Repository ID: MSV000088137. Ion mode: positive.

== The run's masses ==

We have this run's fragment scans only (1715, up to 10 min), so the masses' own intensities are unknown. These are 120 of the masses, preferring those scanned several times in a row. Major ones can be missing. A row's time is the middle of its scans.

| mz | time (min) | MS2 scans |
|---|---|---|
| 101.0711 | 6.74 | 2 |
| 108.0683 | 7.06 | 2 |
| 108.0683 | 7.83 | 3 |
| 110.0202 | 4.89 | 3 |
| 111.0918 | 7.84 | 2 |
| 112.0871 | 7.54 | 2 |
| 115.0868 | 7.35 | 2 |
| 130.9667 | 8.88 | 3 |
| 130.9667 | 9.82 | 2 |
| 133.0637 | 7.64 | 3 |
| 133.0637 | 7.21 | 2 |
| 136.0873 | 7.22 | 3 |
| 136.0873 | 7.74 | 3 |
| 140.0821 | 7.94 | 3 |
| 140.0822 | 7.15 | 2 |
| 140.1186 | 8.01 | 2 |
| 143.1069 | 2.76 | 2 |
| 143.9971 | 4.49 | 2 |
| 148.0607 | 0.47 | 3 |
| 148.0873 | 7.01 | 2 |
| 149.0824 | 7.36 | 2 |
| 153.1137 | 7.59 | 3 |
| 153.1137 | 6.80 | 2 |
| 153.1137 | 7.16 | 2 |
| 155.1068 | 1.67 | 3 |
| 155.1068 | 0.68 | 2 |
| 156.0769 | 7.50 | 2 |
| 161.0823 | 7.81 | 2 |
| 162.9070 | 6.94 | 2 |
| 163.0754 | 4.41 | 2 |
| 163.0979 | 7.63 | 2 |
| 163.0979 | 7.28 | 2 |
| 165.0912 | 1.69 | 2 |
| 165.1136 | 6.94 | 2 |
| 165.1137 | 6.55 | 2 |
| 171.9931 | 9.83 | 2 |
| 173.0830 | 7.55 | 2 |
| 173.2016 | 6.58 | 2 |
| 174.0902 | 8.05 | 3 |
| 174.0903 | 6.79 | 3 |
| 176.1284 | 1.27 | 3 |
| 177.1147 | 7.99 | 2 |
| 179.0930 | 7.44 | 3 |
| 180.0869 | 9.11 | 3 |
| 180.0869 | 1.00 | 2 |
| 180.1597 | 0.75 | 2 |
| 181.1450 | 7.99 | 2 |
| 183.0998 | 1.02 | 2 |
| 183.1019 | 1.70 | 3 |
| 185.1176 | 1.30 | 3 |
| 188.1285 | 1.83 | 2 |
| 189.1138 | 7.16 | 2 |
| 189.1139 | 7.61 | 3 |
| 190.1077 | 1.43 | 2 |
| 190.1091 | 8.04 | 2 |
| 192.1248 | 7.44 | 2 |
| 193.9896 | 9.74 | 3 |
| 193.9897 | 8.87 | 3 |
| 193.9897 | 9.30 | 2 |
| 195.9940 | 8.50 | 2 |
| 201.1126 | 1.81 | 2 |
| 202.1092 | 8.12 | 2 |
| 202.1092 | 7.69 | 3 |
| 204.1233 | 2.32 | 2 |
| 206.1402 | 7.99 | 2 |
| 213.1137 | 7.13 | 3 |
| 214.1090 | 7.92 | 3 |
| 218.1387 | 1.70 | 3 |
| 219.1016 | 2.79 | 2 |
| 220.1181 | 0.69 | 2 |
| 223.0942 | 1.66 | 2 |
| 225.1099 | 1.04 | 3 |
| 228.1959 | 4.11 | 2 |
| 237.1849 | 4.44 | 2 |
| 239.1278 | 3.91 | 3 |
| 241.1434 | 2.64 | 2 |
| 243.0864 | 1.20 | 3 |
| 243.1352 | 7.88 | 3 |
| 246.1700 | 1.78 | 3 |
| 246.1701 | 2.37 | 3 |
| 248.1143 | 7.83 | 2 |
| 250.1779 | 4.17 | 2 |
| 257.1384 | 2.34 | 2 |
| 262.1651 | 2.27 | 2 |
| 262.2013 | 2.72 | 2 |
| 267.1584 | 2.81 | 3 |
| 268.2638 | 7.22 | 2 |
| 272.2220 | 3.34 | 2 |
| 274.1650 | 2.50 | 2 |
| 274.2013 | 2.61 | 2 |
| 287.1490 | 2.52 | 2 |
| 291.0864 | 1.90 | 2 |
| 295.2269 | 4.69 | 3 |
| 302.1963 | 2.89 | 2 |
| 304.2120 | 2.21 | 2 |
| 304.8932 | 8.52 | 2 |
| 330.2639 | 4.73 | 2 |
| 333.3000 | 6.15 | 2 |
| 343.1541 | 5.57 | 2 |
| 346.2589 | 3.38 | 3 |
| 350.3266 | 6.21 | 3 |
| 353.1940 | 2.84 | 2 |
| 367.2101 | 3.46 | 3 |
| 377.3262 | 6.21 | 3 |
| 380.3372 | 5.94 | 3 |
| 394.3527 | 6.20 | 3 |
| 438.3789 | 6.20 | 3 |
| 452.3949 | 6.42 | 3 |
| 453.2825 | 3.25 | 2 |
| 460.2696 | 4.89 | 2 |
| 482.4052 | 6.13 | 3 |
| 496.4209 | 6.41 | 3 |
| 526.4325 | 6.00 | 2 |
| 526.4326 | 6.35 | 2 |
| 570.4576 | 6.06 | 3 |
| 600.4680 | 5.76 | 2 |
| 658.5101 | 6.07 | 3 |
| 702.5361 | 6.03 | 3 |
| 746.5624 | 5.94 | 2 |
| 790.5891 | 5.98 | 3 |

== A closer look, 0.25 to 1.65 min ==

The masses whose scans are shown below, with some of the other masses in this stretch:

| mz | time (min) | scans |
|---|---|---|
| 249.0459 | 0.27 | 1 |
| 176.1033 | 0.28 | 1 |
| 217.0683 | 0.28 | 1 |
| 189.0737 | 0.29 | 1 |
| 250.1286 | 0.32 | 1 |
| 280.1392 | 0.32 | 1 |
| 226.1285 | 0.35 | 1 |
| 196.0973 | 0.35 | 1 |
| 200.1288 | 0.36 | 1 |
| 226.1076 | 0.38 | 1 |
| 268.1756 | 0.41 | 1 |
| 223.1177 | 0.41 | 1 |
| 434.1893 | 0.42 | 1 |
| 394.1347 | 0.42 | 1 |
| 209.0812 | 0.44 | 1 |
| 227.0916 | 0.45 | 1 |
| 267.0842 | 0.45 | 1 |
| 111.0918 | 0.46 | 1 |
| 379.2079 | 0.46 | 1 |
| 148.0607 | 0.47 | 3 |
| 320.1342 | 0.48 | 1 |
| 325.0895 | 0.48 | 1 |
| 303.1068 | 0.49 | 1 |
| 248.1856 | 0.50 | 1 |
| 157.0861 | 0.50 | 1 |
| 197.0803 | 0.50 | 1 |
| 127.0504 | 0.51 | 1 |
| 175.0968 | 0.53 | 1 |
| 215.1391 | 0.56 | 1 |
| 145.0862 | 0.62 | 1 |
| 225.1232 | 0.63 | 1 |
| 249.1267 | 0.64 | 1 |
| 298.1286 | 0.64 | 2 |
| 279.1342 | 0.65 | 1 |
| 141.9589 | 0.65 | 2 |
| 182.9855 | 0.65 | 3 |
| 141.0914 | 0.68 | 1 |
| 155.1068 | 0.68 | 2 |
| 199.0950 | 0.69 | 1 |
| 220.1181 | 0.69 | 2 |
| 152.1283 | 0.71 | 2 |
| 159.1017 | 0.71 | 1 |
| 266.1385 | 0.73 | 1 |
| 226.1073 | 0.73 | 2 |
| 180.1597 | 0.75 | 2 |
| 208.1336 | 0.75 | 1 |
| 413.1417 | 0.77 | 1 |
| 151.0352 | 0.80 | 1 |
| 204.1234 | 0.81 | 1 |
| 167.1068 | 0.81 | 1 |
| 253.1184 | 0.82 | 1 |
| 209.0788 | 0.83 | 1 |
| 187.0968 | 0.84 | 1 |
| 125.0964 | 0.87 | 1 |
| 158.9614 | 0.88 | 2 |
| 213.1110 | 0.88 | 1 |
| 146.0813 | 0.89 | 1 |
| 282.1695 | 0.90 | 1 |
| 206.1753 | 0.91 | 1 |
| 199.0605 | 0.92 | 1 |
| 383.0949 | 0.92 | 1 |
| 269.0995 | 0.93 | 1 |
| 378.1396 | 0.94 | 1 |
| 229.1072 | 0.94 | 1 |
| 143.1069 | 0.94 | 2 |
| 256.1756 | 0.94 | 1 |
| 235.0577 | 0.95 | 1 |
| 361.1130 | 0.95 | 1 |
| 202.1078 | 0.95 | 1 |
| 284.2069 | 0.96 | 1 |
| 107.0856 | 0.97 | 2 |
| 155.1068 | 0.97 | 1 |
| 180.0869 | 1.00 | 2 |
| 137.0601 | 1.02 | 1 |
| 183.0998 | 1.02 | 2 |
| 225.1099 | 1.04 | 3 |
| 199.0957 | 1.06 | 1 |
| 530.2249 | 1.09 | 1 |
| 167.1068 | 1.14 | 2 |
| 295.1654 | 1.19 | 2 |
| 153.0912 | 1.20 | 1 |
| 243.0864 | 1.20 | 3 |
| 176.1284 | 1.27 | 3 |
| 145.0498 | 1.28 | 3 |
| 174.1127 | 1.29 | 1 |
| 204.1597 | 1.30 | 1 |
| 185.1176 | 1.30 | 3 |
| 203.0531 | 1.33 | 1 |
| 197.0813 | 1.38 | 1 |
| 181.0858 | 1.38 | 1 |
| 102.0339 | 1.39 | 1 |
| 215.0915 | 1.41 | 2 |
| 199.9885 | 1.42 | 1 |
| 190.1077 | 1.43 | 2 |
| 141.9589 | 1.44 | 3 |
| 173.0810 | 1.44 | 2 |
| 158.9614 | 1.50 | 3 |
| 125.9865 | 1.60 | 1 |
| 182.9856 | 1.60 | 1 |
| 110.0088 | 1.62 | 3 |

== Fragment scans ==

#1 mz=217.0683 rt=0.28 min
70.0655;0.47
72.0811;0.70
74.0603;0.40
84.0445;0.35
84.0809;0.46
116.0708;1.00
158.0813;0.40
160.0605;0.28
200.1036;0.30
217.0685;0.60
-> Low-mass fragments fit 160.0605 C6H10NO4+, 84.0445 C4H6NO+, 74.0603 C3H8NO+, 70.0655 C4H8N+. Possible markers: 84.0445 (glutamate or glutamine fragment), 70.0655 (proline immonium).

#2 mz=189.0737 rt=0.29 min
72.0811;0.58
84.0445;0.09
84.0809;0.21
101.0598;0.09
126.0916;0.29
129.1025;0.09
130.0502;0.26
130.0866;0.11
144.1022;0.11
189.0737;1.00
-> Low-mass fragments fit 130.0502 C5H8NO3+, 84.0809 C5H10N+, 84.0445 C4H6NO+. Possible markers: 84.0809 (lysine or pipecolate immonium).

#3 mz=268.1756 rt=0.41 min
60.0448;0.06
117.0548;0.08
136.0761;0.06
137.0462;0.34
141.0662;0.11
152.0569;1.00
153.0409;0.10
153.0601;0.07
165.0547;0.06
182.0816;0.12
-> Tentative composition C11H26NO6+. This ion alone may not settle the call. Some main peaks are unassigned, so the spectrum may be mixed.

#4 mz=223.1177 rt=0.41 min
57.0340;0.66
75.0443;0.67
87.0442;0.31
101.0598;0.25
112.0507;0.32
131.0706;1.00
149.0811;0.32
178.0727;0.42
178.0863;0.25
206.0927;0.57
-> Assigned ions: 149.0811 C6H13O4+, 131.0706 C6H11O3+, 101.0598 C5H9O2+, 87.0442 C4H7O2+, 75.0443 C3H7O2+, 57.0340 C3H5O+. The ion is C9H19O6+.
Ranked candidates for C9H18O6 [M+H]+:
- OCC(O)COCC1COC(CO)CO1 (0.15)
- OCC(O)COCC1COCC(CO)O1 (0.05)
- 3-[(7-hydroxy-1,5-dioxocan-3-yl)oxy]propane-1,2-diol, OCC(O)COC1COCC(O)COC1 (0.04)
- 3-[3-hydroxy-2-(oxiran-2-ylmethoxy)propoxy]propane-1,2-diol, OCC(O)COCC(CO)OCC1CO1 (0.03)
- other (0.73)

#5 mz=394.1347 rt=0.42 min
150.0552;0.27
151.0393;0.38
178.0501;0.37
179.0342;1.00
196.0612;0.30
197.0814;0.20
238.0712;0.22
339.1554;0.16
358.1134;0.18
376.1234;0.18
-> The ion is C15H24NO11+.

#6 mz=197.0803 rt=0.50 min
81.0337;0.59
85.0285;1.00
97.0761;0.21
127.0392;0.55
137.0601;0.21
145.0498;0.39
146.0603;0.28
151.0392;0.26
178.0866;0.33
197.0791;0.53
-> Precursor loses C2H6O to 151.0392, C2H4O2 to 137.0601. Low-mass fragments fit 145.0498 C6H9O4+, 137.0601 C8H9O2+, 127.0392 C6H7O3+, 85.0285 C4H5O2+, 81.0337 C5H5O+.

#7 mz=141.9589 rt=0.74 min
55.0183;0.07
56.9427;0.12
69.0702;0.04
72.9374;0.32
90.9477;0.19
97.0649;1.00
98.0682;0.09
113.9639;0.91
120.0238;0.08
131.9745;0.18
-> Probably not a sample metabolite as such: iron adduct ion, FeC3H4NO2+.

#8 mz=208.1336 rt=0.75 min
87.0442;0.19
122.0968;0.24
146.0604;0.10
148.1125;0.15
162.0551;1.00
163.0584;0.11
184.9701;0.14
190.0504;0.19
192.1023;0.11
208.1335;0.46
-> The ion is C12H18NO2+. This scan alone may not settle the call. Some main peaks are unassigned, so the spectrum may be mixed.

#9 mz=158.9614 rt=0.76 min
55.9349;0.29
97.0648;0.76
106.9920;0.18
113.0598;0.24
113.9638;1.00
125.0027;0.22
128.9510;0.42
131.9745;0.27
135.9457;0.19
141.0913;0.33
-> Likely salt cluster ion.

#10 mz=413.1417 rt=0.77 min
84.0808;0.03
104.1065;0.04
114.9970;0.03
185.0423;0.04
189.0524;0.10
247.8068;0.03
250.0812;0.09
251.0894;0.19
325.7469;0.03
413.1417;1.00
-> Precursor loses C6H10O5 to 251.0894. Low-mass fragments fit 84.0808 C5H10N+. Possible markers: 84.0808 (lysine or pipecolate immonium).

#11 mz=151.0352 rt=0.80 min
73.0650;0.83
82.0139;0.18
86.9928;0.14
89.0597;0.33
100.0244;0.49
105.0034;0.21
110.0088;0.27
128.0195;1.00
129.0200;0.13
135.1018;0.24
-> Probably not a sample metabolite as such: magnesium adduct ion, MgC5H7N2O2+. This scan alone may not settle the call.

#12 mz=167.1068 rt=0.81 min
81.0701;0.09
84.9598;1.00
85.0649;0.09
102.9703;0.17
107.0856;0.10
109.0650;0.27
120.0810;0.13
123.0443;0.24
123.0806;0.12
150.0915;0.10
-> Precursor loses C2H4O2 to 107.0856. Low-mass fragments fit 123.0806 C8H11O+, 123.0443 C7H7O2+, 120.0810 C8H10N+, 109.0650 C7H9O+, 107.0856 C8H11+.

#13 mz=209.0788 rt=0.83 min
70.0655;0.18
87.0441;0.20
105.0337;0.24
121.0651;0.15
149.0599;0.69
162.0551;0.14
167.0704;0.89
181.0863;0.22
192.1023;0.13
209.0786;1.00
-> Low-mass fragments fit 87.0441 C4H7O2+, 70.0655 C4H8N+. Possible markers: 70.0655 (proline immonium).

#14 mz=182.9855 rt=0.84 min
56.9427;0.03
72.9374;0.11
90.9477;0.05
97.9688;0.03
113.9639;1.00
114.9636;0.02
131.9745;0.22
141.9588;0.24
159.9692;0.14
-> Likely inorganic or metal-containing ion.

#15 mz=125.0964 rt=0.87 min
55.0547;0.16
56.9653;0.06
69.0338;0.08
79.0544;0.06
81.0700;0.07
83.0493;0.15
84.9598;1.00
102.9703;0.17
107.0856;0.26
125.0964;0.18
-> Assigned ions: 107.0856 C8H11+, 83.0493 C5H7O+, 81.0700 C6H9+, 79.0544 C6H7+, 69.0338 C4H5O+, 55.0547 C4H7+. Likely formula C8H12O ([M+H]+, ion C8H13O+). Some main peaks are unassigned, so the spectrum may be mixed.

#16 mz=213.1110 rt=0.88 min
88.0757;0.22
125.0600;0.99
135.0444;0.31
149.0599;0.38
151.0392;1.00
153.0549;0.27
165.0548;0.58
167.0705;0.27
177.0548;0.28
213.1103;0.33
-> Low-mass fragments fit 167.0705 C9H11O3+, 153.0549 C8H9O3+, 125.0600 C7H9O2+, 88.0757 C4H10NO+.

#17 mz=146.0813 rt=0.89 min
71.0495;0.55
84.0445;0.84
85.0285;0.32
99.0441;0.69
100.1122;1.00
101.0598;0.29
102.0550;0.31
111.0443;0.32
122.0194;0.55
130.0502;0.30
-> Likely formula C6H11NO3 ([M+H]+, ion C6H12NO3+).

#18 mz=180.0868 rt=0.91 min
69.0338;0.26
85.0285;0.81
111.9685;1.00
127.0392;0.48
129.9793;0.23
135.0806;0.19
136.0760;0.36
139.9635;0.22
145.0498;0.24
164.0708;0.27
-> Likely formula C6H10O5 ([M+NH4]+, ion C6H14NO5+). Some main peaks are unassigned, so the spectrum may be mixed.

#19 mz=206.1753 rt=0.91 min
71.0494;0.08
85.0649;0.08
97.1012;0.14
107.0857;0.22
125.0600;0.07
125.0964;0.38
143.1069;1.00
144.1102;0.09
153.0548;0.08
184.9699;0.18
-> Likely formula C10H20O3 ([M+NH4]+, ion C10H24NO3+).

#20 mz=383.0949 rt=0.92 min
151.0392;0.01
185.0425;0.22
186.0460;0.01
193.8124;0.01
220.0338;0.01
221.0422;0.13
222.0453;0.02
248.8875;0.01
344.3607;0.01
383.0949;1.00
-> Assigned ions: 221.0422 C9H10NaO5+, 185.0425 C6H10NaO5+. Likely Benzoic acid + 1O, 2MeO, O-Hex, COc1cc(C(=O)OC2OC(CO)C(O)C(O)C2O)cc(OC)c1O or a close isomer (C15H20O10, [M+Na]+). Likely class: Tannins.
Ranked candidates for C15H20O10 [M+Na]+:
- Benzoic acid + 1O, 2MeO, O-Hex, COc1cc(C(=O)OC2OC(CO)C(O)C(O)C2O)cc(OC)c1O (0.13)
- Glucosyringic acid, COc1cc(C(=O)O)cc(OC)c1OC1OC(CO)C(O)C(O)C1O (0.04)
- other (0.83)

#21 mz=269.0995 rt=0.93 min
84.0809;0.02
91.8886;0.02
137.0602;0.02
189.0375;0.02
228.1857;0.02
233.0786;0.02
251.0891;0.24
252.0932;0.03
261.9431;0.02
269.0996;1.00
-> Tentative composition C11H18NaO6+. This scan alone may not settle the call.

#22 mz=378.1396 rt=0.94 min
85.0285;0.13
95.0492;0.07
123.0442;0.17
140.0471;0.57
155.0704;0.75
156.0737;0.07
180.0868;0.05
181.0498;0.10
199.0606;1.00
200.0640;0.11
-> Elutes with scan 20, and together they fit one molecule, C15H20O10, as [M+Na]+ there and [M+NH4]+ here. From this scan alone: Assigned product ions: 199.0606 C9H11O5+, 155.0704 C8H11O3+, 123.0442 C7H7O2+, 85.0285 C4H5O2+. [M+NH4]+ of C15H20O10: Glucosyringic acid, COc1cc(C(=O)O)cc(OC)c1OC1OC(CO)C(O)C(O)C1O, or an isomer much like it. Likely class: Tannins.
Ranked candidates for C15H20O10 [M+NH4]+:
- Glucosyringic acid, COc1cc(C(=O)O)cc(OC)c1OC1OC(CO)C(O)C(O)C1O (0.40)
- Benzoic acid + 1O, 2MeO, O-Hex, COc1cc(C(=O)OC2OC(CO)C(O)C(O)C2O)cc(OC)c1O (0.12)
- other (0.48)

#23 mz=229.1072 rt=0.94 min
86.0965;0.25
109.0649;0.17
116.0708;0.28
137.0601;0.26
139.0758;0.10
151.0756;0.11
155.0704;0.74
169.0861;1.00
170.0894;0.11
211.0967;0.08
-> Level 4: C11H16O5 | [M+H]+.

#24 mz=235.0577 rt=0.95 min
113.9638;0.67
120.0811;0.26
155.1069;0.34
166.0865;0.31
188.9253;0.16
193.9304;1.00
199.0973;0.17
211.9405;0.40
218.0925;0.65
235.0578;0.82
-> Likely inorganic or metal-containing ion. This scan alone may not settle the call.

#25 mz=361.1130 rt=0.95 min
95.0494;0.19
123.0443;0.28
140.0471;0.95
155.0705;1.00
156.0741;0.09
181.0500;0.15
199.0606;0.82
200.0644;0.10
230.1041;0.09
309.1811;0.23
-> Elutes with scan 20, and the two masses fit one molecule, C15H20O10, as [M+Na]+ there and [M+H]+ here. The ion is then C15H21O10+.
Ranked candidates for C15H20O10 [M+H]+:
- Benzoic acid + 1O, 2MeO, O-Hex, COc1cc(C(=O)OC2OC(CO)C(O)C(O)C2O)cc(OC)c1O (0.29)
- Glucosyringic acid, COc1cc(C(=O)O)cc(OC)c1OC1OC(CO)C(O)C(O)C1O (0.13)
- other (0.58)

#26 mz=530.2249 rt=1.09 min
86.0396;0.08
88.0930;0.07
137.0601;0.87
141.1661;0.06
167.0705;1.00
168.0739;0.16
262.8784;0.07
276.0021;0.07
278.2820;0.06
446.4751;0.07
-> Low-mass fragments fit 167.0705 C9H11O3+, 137.0601 C8H9O2+.

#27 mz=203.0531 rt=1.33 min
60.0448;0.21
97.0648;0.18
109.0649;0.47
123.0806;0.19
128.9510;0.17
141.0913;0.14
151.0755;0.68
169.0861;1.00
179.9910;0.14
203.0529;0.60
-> Tentative composition C6H12NaO6+. This spectrum alone may not be enough to confirm it. Some main peaks are unassigned, so the spectrum may be mixed.

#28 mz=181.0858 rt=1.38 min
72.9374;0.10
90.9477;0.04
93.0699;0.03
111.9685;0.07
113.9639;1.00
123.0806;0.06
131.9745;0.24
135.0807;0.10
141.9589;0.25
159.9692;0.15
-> Tentative composition C10H13O3+. Some main peaks are unassigned, so the spectrum may be mixed.

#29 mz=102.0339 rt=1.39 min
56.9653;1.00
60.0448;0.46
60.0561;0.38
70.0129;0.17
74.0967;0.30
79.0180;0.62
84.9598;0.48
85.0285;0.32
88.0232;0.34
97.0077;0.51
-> Unassigned.

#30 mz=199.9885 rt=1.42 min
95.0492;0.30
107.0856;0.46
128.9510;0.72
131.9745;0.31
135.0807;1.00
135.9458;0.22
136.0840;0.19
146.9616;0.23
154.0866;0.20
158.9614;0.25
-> Probably not a sample metabolite as such: iron adduct ion, FeC5H8N2O3+. This scan alone may not settle the call.

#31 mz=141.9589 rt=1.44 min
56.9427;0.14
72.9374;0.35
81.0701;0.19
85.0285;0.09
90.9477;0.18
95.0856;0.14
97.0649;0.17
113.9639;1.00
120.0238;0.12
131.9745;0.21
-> Probably not a sample metabolite as such: iron adduct ion, FeC3H4NO2+.

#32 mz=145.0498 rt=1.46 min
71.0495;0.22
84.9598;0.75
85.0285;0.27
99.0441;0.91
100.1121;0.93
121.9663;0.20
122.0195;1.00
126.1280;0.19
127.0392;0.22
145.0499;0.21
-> Precursor loses H2O to 127.0392, CH2O2 to 99.0441, C2H4O2 to 85.0285, C2H2O3 to 71.0495. Low-mass fragments fit 127.0392 C6H7O3+, 99.0441 C5H7O2+, 85.0285 C4H5O2+, 71.0495 C4H7O+.

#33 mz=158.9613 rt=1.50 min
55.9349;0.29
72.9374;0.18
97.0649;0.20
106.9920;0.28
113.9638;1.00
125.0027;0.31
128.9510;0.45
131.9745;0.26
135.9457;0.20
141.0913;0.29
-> Likely salt cluster ion.

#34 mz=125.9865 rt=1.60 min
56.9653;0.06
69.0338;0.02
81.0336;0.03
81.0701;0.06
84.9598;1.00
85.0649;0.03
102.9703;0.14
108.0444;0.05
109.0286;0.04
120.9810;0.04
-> Probably not a sample metabolite as such: calcium adduct ion, CaC3H4NO2+.

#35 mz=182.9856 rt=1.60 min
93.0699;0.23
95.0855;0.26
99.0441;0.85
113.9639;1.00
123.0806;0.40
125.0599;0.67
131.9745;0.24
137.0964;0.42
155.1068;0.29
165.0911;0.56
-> Probably not a sample metabolite as such: iron adduct ion, FeC5H7N2O2+.

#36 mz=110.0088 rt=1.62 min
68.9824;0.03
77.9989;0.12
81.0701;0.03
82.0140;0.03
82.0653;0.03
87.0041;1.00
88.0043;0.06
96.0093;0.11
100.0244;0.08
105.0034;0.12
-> Probably not a sample metabolite as such: magnesium adduct ion, MgC3H4NO2+.

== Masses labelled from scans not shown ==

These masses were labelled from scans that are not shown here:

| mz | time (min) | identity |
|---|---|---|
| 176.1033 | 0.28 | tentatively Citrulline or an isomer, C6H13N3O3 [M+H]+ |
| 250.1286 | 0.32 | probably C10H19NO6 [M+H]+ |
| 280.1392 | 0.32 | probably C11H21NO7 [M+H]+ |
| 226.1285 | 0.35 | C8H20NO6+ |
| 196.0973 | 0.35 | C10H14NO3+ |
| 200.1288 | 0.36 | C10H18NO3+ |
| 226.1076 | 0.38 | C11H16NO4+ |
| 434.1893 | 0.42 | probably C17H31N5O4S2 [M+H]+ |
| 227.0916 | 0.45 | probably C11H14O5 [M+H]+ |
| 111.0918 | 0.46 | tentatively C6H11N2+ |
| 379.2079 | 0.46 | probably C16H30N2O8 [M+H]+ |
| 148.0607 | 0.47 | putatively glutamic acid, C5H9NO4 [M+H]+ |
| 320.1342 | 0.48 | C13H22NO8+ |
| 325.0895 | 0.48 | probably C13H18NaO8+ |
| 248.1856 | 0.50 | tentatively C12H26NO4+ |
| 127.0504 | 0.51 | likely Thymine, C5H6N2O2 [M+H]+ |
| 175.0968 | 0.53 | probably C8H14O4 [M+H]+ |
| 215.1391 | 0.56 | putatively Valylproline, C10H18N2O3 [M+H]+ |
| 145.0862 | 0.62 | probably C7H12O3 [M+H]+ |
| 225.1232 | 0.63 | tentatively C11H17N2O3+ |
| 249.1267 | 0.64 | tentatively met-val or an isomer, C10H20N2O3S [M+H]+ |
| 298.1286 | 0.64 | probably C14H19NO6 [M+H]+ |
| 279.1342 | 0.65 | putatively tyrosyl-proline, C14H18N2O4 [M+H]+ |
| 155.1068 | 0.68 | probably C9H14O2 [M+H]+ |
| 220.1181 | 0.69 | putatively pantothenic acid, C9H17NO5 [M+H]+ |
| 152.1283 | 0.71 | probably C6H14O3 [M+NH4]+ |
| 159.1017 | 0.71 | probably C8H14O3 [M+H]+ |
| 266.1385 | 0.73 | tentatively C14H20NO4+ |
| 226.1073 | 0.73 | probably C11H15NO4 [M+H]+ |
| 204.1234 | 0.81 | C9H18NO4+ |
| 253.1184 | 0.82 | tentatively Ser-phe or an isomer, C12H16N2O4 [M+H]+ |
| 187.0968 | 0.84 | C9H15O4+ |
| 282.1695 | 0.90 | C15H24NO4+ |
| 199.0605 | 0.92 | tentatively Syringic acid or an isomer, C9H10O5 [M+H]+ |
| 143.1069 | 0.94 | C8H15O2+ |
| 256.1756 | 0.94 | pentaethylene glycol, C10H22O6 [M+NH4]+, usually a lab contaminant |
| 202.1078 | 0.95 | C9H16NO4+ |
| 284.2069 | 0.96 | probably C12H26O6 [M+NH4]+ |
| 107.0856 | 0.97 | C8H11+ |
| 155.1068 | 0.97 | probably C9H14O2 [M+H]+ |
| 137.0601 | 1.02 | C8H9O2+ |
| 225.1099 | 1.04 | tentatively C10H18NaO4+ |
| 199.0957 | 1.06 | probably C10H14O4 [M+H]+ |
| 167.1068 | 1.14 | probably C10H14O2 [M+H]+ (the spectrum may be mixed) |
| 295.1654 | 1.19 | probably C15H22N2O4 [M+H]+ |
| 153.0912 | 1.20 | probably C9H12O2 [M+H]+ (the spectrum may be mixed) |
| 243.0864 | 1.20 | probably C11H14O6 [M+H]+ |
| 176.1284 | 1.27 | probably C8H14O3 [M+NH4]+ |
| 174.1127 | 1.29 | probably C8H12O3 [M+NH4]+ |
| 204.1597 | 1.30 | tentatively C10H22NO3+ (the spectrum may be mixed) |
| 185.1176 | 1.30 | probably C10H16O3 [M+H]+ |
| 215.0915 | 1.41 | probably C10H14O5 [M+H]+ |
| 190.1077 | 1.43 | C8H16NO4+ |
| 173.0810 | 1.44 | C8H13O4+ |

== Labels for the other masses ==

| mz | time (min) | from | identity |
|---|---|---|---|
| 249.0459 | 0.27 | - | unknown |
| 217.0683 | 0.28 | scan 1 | unknown |
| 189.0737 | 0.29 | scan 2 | unknown |
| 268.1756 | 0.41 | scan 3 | tentatively C11H26NO6+ (the spectrum may be mixed) |
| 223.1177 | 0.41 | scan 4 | C9H19O6+ |
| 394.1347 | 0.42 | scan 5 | C15H24NO11+ |
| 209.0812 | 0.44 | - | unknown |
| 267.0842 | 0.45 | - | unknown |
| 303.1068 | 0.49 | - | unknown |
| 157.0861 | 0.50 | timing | probably [M+H-H2O]+ of the molecule that gives 175.0968 (C8H14O4) |
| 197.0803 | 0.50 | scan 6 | unknown |
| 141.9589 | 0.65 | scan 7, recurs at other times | probably an iron adduct ion (perhaps background, or a peak's tail) |
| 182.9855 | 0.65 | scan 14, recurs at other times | probably an inorganic or metal-containing ion (perhaps background, or a peak's tail) |
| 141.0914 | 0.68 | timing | probably [M+H-H2O]+ of the molecule that gives 159.1017 (C8H14O3) |
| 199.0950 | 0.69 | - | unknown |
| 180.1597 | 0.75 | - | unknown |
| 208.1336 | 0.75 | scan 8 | probably C12H18NO2+ (the spectrum may be mixed) |
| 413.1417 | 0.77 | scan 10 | unknown |
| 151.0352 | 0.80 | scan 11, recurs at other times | probably a magnesium adduct ion (perhaps background, or a peak's tail) |
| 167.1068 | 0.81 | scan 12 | unknown |
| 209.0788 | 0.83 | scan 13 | unknown |
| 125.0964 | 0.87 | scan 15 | probably C8H12O [M+H]+ (the spectrum may be mixed) |
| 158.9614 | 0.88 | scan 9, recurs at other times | probably a salt cluster ion (perhaps background, or a peak's tail) |
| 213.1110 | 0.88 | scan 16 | unknown |
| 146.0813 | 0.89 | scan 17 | probably C6H11NO3 [M+H]+ |
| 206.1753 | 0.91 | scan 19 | probably C10H20O3 [M+NH4]+ |
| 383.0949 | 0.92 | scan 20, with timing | likely Benzoic acid + 1O, 2MeO, O-Hex or an isomer, C15H20O10 [M+Na]+, though it may just be [M+Na]+ of the molecule that gives 378.1396 (Glucosyringic acid or an isomer) |
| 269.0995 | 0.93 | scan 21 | tentatively C11H18NaO6+ |
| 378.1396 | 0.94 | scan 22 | Glucosyringic acid or an isomer, C15H20O10 [M+NH4]+ |
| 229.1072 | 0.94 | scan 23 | probably C11H16O5 [M+H]+ |
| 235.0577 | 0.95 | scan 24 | probably an inorganic or metal-containing ion |
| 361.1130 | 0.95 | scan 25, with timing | probably [M+H]+ of the molecule that gives 378.1396 (Glucosyringic acid or an isomer) |
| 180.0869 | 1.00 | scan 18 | probably C6H10O5 [M+NH4]+ (the spectrum may be mixed) |
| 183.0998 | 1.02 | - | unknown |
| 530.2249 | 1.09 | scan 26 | unknown |
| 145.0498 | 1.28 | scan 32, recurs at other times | unknown (perhaps background, or a peak's tail) |
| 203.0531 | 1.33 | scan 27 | tentatively C6H12NaO6+ (the spectrum may be mixed) |
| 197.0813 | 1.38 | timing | probably [M+H-H2O]+ of the molecule that gives 215.0915 (C10H14O5) |
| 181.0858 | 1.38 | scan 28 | tentatively C10H13O3+ (the spectrum may be mixed) |
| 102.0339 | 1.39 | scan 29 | unknown |
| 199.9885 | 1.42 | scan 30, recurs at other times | probably an iron adduct ion (perhaps background, or a peak's tail) |
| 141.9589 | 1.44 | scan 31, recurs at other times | probably an iron adduct ion (perhaps background, or a peak's tail) |
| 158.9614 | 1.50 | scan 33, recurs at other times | probably a salt cluster ion (perhaps background, or a peak's tail) |
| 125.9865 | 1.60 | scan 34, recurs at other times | probably a calcium adduct ion (perhaps background, or a peak's tail) |
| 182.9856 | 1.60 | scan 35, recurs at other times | probably an iron adduct ion (perhaps background, or a peak's tail) |
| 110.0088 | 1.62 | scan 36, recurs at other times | probably a magnesium adduct ion (perhaps background, or a peak's tail) |

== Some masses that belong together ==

- At 0.53 min, 2 masses probably come from one molecule, C8H14O4: 175.0968 [M+H]+ and 157.0861 [M+H-H2O]+.
- At 0.71 min, 2 masses probably come from one molecule, C8H14O3: 159.1017 [M+H]+ and 141.0914 [M+H-H2O]+.
- At 0.94 min, 2 masses probably come from one molecule, Glucosyringic acid or an isomer (C15H20O10): 378.1396 [M+NH4]+ and 361.1130 [M+H]+.
- At 1.41 min, 2 masses probably come from one molecule, C10H14O5: 215.0915 [M+H]+ and 197.0813 [M+H-H2O]+.